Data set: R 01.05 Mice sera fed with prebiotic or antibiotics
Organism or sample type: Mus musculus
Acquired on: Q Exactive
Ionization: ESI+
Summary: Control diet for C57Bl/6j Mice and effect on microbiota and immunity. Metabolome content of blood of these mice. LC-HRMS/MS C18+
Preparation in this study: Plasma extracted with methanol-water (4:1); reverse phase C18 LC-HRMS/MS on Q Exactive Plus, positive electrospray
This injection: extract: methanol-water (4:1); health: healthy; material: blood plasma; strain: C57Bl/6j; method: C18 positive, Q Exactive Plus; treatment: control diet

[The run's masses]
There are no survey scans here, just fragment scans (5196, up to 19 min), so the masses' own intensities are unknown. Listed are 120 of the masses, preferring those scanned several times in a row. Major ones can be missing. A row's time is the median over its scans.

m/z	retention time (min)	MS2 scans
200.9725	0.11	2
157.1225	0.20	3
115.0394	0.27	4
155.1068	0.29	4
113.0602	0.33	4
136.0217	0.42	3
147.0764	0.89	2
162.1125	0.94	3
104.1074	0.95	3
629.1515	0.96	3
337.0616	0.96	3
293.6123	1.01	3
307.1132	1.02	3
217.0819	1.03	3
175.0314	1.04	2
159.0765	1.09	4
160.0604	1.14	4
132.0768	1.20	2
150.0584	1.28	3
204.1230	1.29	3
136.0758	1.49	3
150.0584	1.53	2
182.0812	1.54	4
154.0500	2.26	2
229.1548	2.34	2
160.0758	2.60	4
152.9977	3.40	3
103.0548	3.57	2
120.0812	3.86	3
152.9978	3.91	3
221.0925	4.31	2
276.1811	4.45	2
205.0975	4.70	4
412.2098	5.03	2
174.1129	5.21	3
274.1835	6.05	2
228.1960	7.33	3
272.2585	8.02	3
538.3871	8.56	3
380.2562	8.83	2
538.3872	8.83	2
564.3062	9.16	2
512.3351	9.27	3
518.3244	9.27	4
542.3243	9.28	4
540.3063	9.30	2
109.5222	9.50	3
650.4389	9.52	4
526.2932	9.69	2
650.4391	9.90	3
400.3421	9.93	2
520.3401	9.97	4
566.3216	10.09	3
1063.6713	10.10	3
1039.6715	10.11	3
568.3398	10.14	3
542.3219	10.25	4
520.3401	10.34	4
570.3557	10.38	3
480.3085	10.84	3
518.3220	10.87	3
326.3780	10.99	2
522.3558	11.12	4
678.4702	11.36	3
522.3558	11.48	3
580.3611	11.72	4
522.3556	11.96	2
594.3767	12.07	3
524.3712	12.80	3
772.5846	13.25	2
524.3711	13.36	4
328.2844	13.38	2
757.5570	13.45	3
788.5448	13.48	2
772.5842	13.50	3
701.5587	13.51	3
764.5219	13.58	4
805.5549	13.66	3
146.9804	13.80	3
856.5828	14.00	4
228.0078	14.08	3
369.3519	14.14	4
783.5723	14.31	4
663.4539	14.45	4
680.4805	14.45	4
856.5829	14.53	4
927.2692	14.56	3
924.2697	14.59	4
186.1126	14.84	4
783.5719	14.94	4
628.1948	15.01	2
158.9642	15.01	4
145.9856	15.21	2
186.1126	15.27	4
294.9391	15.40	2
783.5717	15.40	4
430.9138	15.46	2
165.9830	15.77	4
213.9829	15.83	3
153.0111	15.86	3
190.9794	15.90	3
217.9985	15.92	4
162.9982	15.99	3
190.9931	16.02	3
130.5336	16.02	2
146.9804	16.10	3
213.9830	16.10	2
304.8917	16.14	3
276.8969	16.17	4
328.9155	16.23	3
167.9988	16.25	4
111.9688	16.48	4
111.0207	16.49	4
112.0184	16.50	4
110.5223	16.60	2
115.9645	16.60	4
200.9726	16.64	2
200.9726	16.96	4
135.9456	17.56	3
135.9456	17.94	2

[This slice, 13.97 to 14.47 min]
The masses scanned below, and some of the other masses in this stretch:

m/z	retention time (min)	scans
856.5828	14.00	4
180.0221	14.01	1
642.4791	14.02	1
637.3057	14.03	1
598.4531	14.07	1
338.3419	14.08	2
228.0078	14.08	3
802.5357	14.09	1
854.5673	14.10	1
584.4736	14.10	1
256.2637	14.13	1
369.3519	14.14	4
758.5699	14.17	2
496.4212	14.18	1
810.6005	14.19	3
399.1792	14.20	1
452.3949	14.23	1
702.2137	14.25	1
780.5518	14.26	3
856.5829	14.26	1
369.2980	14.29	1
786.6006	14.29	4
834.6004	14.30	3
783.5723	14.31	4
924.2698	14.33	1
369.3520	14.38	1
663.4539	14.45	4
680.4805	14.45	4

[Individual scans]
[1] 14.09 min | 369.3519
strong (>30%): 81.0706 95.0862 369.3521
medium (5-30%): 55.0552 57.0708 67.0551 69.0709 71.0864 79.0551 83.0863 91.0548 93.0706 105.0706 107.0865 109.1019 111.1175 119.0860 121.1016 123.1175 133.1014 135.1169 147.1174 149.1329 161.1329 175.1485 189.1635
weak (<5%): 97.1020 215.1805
Ion formula C27H45+; adduct and structure open. Likely class: Steroids and steroid derivatives.
Fragment ions:
- 55.0552: C4H7+
- 57.0708: C4H9+
- 67.0551: C5H7+
- 69.0709: C5H9+
- 71.0864: C5H11+
- 79.0551: C6H7+
- 81.0706: C6H9+
- 83.0863: C6H11+
- 91.0548: C7H7+
- 93.0706: C7H9+
- 95.0862: C7H11+
- 97.1020: C7H13+
- 105.0706: C8H9+
- 107.0865: C8H11+
- 109.1019: C8H13+
- 111.1175: C8H15+
- 119.0860: C9H11+
- 121.1016: C9H13+
- 123.1175: C9H15+
- 133.1014: C10H13+
- 135.1169: C10H15+
- 147.1174: C11H15+
- 149.1329: C11H17+
- 161.1329: C12H17+
- 175.1485: C13H19+ (C14H26 lost)
- 215.1805: C16H23+ (C11H22 lost)
- 369.3521: C27H45+ (precursor)

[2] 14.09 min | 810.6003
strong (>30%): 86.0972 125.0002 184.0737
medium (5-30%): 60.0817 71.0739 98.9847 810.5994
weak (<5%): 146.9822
Likely formula C46H84NO8P ([M+H]+, ion C46H85NO8P+). Likely class: Glycerophospholipids.
Fragment ions:
- 60.0817: C3H10N+
- 86.0972: C5H12N+
- 98.9847: H4O4P+
- 125.0002: C2H6O4P+
- 184.0737: C5H15NO4P+
- 810.5994: C46H85NO8P+ (precursor)

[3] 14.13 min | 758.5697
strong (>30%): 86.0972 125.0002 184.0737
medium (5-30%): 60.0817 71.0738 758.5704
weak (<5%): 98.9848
phosphatidylcholine; PC 34:2; C42H80NO8P; [M+H]+. Only the total of carbons and double bonds is known.
Fragment ions:
- 60.0817: C3H10N+
- 86.0972: C5H12N+
- 98.9848: H4O4P+
- 125.0002: C2H6O4P+
- 184.0737: C5H15NO4P+
- 758.5704: C42H81NO8P+ (precursor)

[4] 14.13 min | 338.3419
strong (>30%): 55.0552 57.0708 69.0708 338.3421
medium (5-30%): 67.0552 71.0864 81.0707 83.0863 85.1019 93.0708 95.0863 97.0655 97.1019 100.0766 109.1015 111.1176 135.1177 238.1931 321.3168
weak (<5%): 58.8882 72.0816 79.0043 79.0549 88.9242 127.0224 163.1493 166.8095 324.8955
Likely formula C22H43NO ([M+H]+, ion C22H44NO+). Likely class: Fatty Acyls.
Fragment ions:
- 55.0552: C4H7+
- 57.0708: C4H9+
- 67.0552: C5H7+
- 69.0708: C5H9+
- 71.0864: C5H11+
- 72.0816: C4H10N+
- 79.0549: C6H7+
- 81.0707: C6H9+
- 83.0863: C6H11+
- 85.1019: C6H13+
- 93.0708: C7H9+
- 95.0863: C7H11+
- 97.0655: C6H9O+
- 97.1019: C7H13+
- 100.0766: C5H10NO+
- 109.1015: C8H13+
- 111.1176: C8H15+
- 135.1177: C10H15+
- 163.1493: C12H19+
- 321.3168: C22H41O+ (NH3 lost)
- 338.3421: C22H44NO+ (precursor)

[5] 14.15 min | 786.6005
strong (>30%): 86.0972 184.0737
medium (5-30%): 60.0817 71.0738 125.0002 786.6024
PC 36:2, C44H84NO8P, [M+H]+; phosphatidylcholine by its class-specific fragments. Sum composition; the individual chains are not resolved.
Fragment ions:
- 60.0817: C3H10N+
- 86.0972: C5H12N+
- 125.0002: C2H6O4P+
- 184.0737: C5H15NO4P+
- 786.6024: C44H85NO8P+ (precursor)

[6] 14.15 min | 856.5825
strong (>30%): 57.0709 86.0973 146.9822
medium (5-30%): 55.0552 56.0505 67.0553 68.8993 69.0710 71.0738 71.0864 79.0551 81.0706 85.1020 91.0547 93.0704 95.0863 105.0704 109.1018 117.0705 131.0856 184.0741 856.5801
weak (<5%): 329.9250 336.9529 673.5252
Lipid PC 40:6 (C48H84NO8P, [M+Na]+); chains and positions are not fixed.
Fragment ions:
- 55.0552: C4H7+
- 56.0505: C3H6N+
- 57.0709: C4H9+
- 67.0553: C5H7+
- 69.0710: C5H9+
- 71.0864: C5H11+
- 79.0551: C6H7+
- 81.0706: C6H9+
- 85.1020: C6H13+
- 86.0973: C5H12N+
- 91.0547: C7H7+
- 93.0704: C7H9+
- 95.0863: C7H11+
- 105.0704: C8H9+
- 109.1018: C8H13+
- 117.0705: C9H9+
- 131.0856: C10H11+
- 146.9822: C2H5NaO4P+
- 856.5801: C48H84NNaO8P+ (precursor)

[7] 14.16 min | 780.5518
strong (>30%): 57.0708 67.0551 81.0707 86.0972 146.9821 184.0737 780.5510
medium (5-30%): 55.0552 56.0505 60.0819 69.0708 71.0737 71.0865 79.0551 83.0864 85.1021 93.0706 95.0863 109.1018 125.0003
Lipid PC 34:2 (C42H80NO8P, [M+Na]+); chains and positions are not fixed. This ion alone may not settle the call.
Fragment ions:
- 55.0552: C4H7+
- 56.0505: C3H6N+
- 57.0708: C4H9+
- 60.0819: C3H10N+
- 67.0551: C5H7+
- 69.0708: C5H9+
- 71.0865: C5H11+
- 79.0551: C6H7+
- 81.0707: C6H9+
- 83.0864: C6H11+
- 85.1021: C6H13+
- 86.0972: C5H12N+
- 93.0706: C7H9+
- 95.0863: C7H11+
- 109.1018: C8H13+
- 146.9821: C2H5NaO4P+
- 780.5510: C42H80NNaO8P+ (precursor)

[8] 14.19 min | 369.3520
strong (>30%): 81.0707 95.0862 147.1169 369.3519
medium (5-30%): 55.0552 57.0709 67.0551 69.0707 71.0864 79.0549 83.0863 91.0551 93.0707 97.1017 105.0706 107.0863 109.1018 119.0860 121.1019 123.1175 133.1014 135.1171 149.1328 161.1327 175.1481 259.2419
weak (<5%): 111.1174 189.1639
Ion formula C27H45+; adduct and structure open. Likely class: Steroids and steroid derivatives.
Fragment ions:
- 55.0552: C4H7+
- 57.0709: C4H9+
- 67.0551: C5H7+
- 69.0707: C5H9+
- 71.0864: C5H11+
- 79.0549: C6H7+
- 81.0707: C6H9+
- 83.0863: C6H11+
- 91.0551: C7H7+
- 93.0707: C7H9+
- 95.0862: C7H11+
- 97.1017: C7H13+
- 105.0706: C8H9+
- 107.0863: C8H11+
- 109.1018: C8H13+
- 111.1174: C8H15+
- 119.0860: C9H11+
- 121.1019: C9H13+
- 123.1175: C9H15+
- 133.1014: C10H13+
- 135.1171: C10H15+
- 147.1169: C11H15+
- 149.1328: C11H17+
- 161.1327: C12H17+
- 175.1481: C13H19+ (C14H26 lost)
- 189.1639: C14H21+ (C13H24 lost)
- 369.3519: C27H45+ (precursor)

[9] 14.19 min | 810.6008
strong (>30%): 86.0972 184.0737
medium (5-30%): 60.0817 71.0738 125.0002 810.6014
Level 3: PC 38:4 | C46H84NO8P | [M+H]+.
Fragment ions:
- 60.0817: C3H10N+
- 86.0972: C5H12N+
- 125.0002: C2H6O4P+
- 184.0737: C5H15NO4P+
- 810.6014: C46H85NO8P+ (precursor)

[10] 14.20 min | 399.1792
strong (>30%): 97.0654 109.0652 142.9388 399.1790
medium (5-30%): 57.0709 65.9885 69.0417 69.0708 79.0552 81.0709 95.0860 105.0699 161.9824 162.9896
Low-mass fragments fit 109.0652 C7H9O+, 105.0699 C8H9+, 97.0654 C6H9O+, 95.0860 C7H11+, 81.0709 C6H9+, 79.0552 C6H7+, 69.0708 C5H9+. No confident formula. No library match.

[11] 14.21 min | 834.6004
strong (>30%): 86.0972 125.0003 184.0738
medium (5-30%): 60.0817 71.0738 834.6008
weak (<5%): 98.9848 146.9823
Lipid PC 40:6 (C48H84NO8P, [M+H]+); chains and positions are not fixed.
Fragment ions:
- 60.0817: C3H10N+
- 86.0972: C5H12N+
- 98.9848: H4O4P+
- 125.0003: C2H6O4P+
- 184.0738: C5H15NO4P+
- 834.6008: C48H85NO8P+ (precursor)

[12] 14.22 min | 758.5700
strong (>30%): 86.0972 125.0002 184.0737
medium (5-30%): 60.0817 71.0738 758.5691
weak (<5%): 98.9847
Lipid: PC 34:2 (C42H80NO8P, [M+H]+). Only the total of carbons and double bonds is known.
Fragment ions:
- 60.0817: C3H10N+
- 86.0972: C5H12N+
- 98.9847: H4O4P+
- 125.0002: C2H6O4P+
- 184.0737: C5H15NO4P+
- 758.5691: C42H81NO8P+ (precursor)

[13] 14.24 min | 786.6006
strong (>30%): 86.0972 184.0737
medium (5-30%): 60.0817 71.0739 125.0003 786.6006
phosphatidylcholine; PC 36:2; C44H84NO8P; [M+H]+. Sum composition; the individual chains are not resolved.
Fragment ions:
- 60.0817: C3H10N+
- 86.0972: C5H12N+
- 125.0003: C2H6O4P+
- 184.0737: C5H15NO4P+
- 786.6006: C44H85NO8P+ (precursor)

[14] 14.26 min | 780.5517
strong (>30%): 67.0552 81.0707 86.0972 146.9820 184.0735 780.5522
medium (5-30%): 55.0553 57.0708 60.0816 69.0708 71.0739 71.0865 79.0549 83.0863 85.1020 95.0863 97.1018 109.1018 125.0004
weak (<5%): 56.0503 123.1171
Lipid PC 34:2 (C42H80NO8P, [M+Na]+); chains and positions are not fixed. This ion alone may not settle the call.
Fragment ions:
- 55.0553: C4H7+
- 56.0503: C3H6N+
- 57.0708: C4H9+
- 60.0816: C3H10N+
- 67.0552: C5H7+
- 69.0708: C5H9+
- 71.0865: C5H11+
- 79.0549: C6H7+
- 81.0707: C6H9+
- 83.0863: C6H11+
- 85.1020: C6H13+
- 86.0972: C5H12N+
- 95.0863: C7H11+
- 97.1018: C7H13+
- 109.1018: C8H13+
- 123.1171: C9H15+
- 146.9820: C2H5NaO4P+
- 780.5522: C42H80NNaO8P+ (precursor)

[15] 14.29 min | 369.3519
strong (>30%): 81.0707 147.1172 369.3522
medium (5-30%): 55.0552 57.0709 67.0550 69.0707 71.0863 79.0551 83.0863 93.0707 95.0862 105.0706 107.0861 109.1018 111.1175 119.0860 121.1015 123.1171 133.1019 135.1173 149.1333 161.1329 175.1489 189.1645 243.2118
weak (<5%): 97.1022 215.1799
Ion formula C27H45+; adduct and structure open. Likely class: Steroids and steroid derivatives.
Fragment ions:
- 55.0552: C4H7+
- 57.0709: C4H9+
- 67.0550: C5H7+
- 69.0707: C5H9+
- 71.0863: C5H11+
- 79.0551: C6H7+
- 81.0707: C6H9+
- 83.0863: C6H11+
- 93.0707: C7H9+
- 95.0862: C7H11+
- 97.1022: C7H13+
- 105.0706: C8H9+
- 107.0861: C8H11+
- 109.1018: C8H13+
- 111.1175: C8H15+
- 119.0860: C9H11+
- 121.1015: C9H13+
- 123.1171: C9H15+
- 133.1019: C10H13+
- 135.1173: C10H15+
- 147.1172: C11H15+
- 149.1333: C11H17+
- 161.1329: C12H17+
- 175.1489: C13H19+ (C14H26 lost)
- 189.1645: C14H21+ (C13H24 lost)
- 215.1799: C16H23+ (C11H22 lost)
- 243.2118: C18H27+ (C9H18 lost)
- 369.3522: C27H45+ (precursor)

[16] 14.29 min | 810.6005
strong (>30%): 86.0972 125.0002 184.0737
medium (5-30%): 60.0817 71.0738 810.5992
Level 3: PC 38:4 | C46H84NO8P | [M+H]+.
Fragment ions:
- 60.0817: C3H10N+
- 86.0972: C5H12N+
- 125.0002: C2H6O4P+
- 184.0737: C5H15NO4P+
- 810.5992: C46H85NO8P+ (precursor)

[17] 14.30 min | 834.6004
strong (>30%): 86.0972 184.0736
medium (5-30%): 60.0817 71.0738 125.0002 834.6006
Lipid PC 40:6 (C48H84NO8P, [M+H]+); chains and positions are not fixed.
Fragment ions:
- 60.0817: C3H10N+
- 86.0972: C5H12N+
- 125.0002: C2H6O4P+
- 184.0736: C5H15NO4P+
- 834.6006: C48H85NO8P+ (precursor)

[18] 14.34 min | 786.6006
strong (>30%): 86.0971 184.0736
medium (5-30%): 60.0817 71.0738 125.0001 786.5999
[M+H]+ of PC 36:2, C44H84NO8P (rule-based lipid annotation). Only the total of carbons and double bonds is known.
Fragment ions:
- 60.0817: C3H10N+
- 86.0971: C5H12N+
- 125.0001: C2H6O4P+
- 184.0736: C5H15NO4P+
- 786.5999: C44H85NO8P+ (precursor)

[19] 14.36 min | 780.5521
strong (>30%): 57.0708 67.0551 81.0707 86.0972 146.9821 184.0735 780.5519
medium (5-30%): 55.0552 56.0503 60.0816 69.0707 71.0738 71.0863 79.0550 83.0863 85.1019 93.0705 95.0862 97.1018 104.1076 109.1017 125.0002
Lipid PC 34:2 (C42H80NO8P, [M+Na]+); chains and positions are not fixed. This ion alone may not settle the call.
Fragment ions:
- 55.0552: C4H7+
- 56.0503: C3H6N+
- 57.0708: C4H9+
- 60.0816: C3H10N+
- 67.0551: C5H7+
- 69.0707: C5H9+
- 71.0863: C5H11+
- 79.0550: C6H7+
- 81.0707: C6H9+
- 83.0863: C6H11+
- 85.1019: C6H13+
- 86.0972: C5H12N+
- 93.0705: C7H9+
- 95.0862: C7H11+
- 97.1018: C7H13+
- 104.1076: C5H14NO+
- 109.1017: C8H13+
- 146.9821: C2H5NaO4P+
- 780.5519: C42H80NNaO8P+ (precursor)

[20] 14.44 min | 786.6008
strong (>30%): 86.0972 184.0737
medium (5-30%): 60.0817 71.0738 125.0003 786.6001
[M+H]+ of PC 36:2, C44H84NO8P (rule-based lipid annotation).
Fragment ions:
- 60.0817: C3H10N+
- 86.0972: C5H12N+
- 125.0003: C2H6O4P+
- 184.0737: C5H15NO4P+
- 786.6001: C44H85NO8P+ (precursor)

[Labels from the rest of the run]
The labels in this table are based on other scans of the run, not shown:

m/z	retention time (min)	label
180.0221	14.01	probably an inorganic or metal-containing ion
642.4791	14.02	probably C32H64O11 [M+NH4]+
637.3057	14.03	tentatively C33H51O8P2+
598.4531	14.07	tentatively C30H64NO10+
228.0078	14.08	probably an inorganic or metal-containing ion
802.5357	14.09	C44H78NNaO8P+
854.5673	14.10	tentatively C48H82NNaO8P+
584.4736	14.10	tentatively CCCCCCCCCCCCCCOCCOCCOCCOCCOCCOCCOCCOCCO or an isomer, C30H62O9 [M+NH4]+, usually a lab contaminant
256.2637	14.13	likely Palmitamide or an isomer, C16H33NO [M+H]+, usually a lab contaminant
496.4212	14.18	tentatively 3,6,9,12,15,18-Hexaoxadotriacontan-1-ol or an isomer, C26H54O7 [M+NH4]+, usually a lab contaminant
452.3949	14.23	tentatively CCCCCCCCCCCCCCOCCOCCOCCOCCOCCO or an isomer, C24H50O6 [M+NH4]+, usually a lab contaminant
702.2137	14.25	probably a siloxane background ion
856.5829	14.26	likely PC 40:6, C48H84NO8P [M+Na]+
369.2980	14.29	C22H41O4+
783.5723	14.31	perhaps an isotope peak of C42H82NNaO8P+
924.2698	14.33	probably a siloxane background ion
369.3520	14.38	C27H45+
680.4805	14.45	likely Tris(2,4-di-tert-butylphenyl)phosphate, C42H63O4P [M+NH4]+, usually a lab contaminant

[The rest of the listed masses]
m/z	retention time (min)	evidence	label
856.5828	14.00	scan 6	PC 40:6, C48H84NO8P [M+Na]+
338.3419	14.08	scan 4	probably C22H43NO [M+H]+
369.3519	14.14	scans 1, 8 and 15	C27H45+
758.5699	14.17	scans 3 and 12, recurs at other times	PC 34:2, C42H80NO8P [M+H]+ (perhaps background, or a peak's tail)
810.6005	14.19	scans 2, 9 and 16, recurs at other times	PC 38:4, C46H84NO8P [M+H]+ (perhaps background, or a peak's tail)
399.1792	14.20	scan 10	unassigned
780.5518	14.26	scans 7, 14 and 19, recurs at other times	likely PC 34:2, C42H80NO8P [M+Na]+ (perhaps background, or a peak's tail)
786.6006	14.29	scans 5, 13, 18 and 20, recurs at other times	PC 36:2, C44H84NO8P [M+H]+ (perhaps background, or a peak's tail)
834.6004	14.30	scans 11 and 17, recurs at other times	PC 40:6, C48H84NO8P [M+H]+ (perhaps background, or a peak's tail)
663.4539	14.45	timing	probably [M+H]+ of the molecule that gives 680.4805 (likely Tris(2,4-di-tert-butylphenyl)phosphate), usually a lab contaminant

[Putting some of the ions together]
- At 14.45 min, 2 masses probably come from one molecule, likely Tris(2,4-di-tert-butylphenyl)phosphate (C42H63O4P), usually a lab contaminant: 680.4805 [M+NH4]+ and 663.4539 [M+H]+.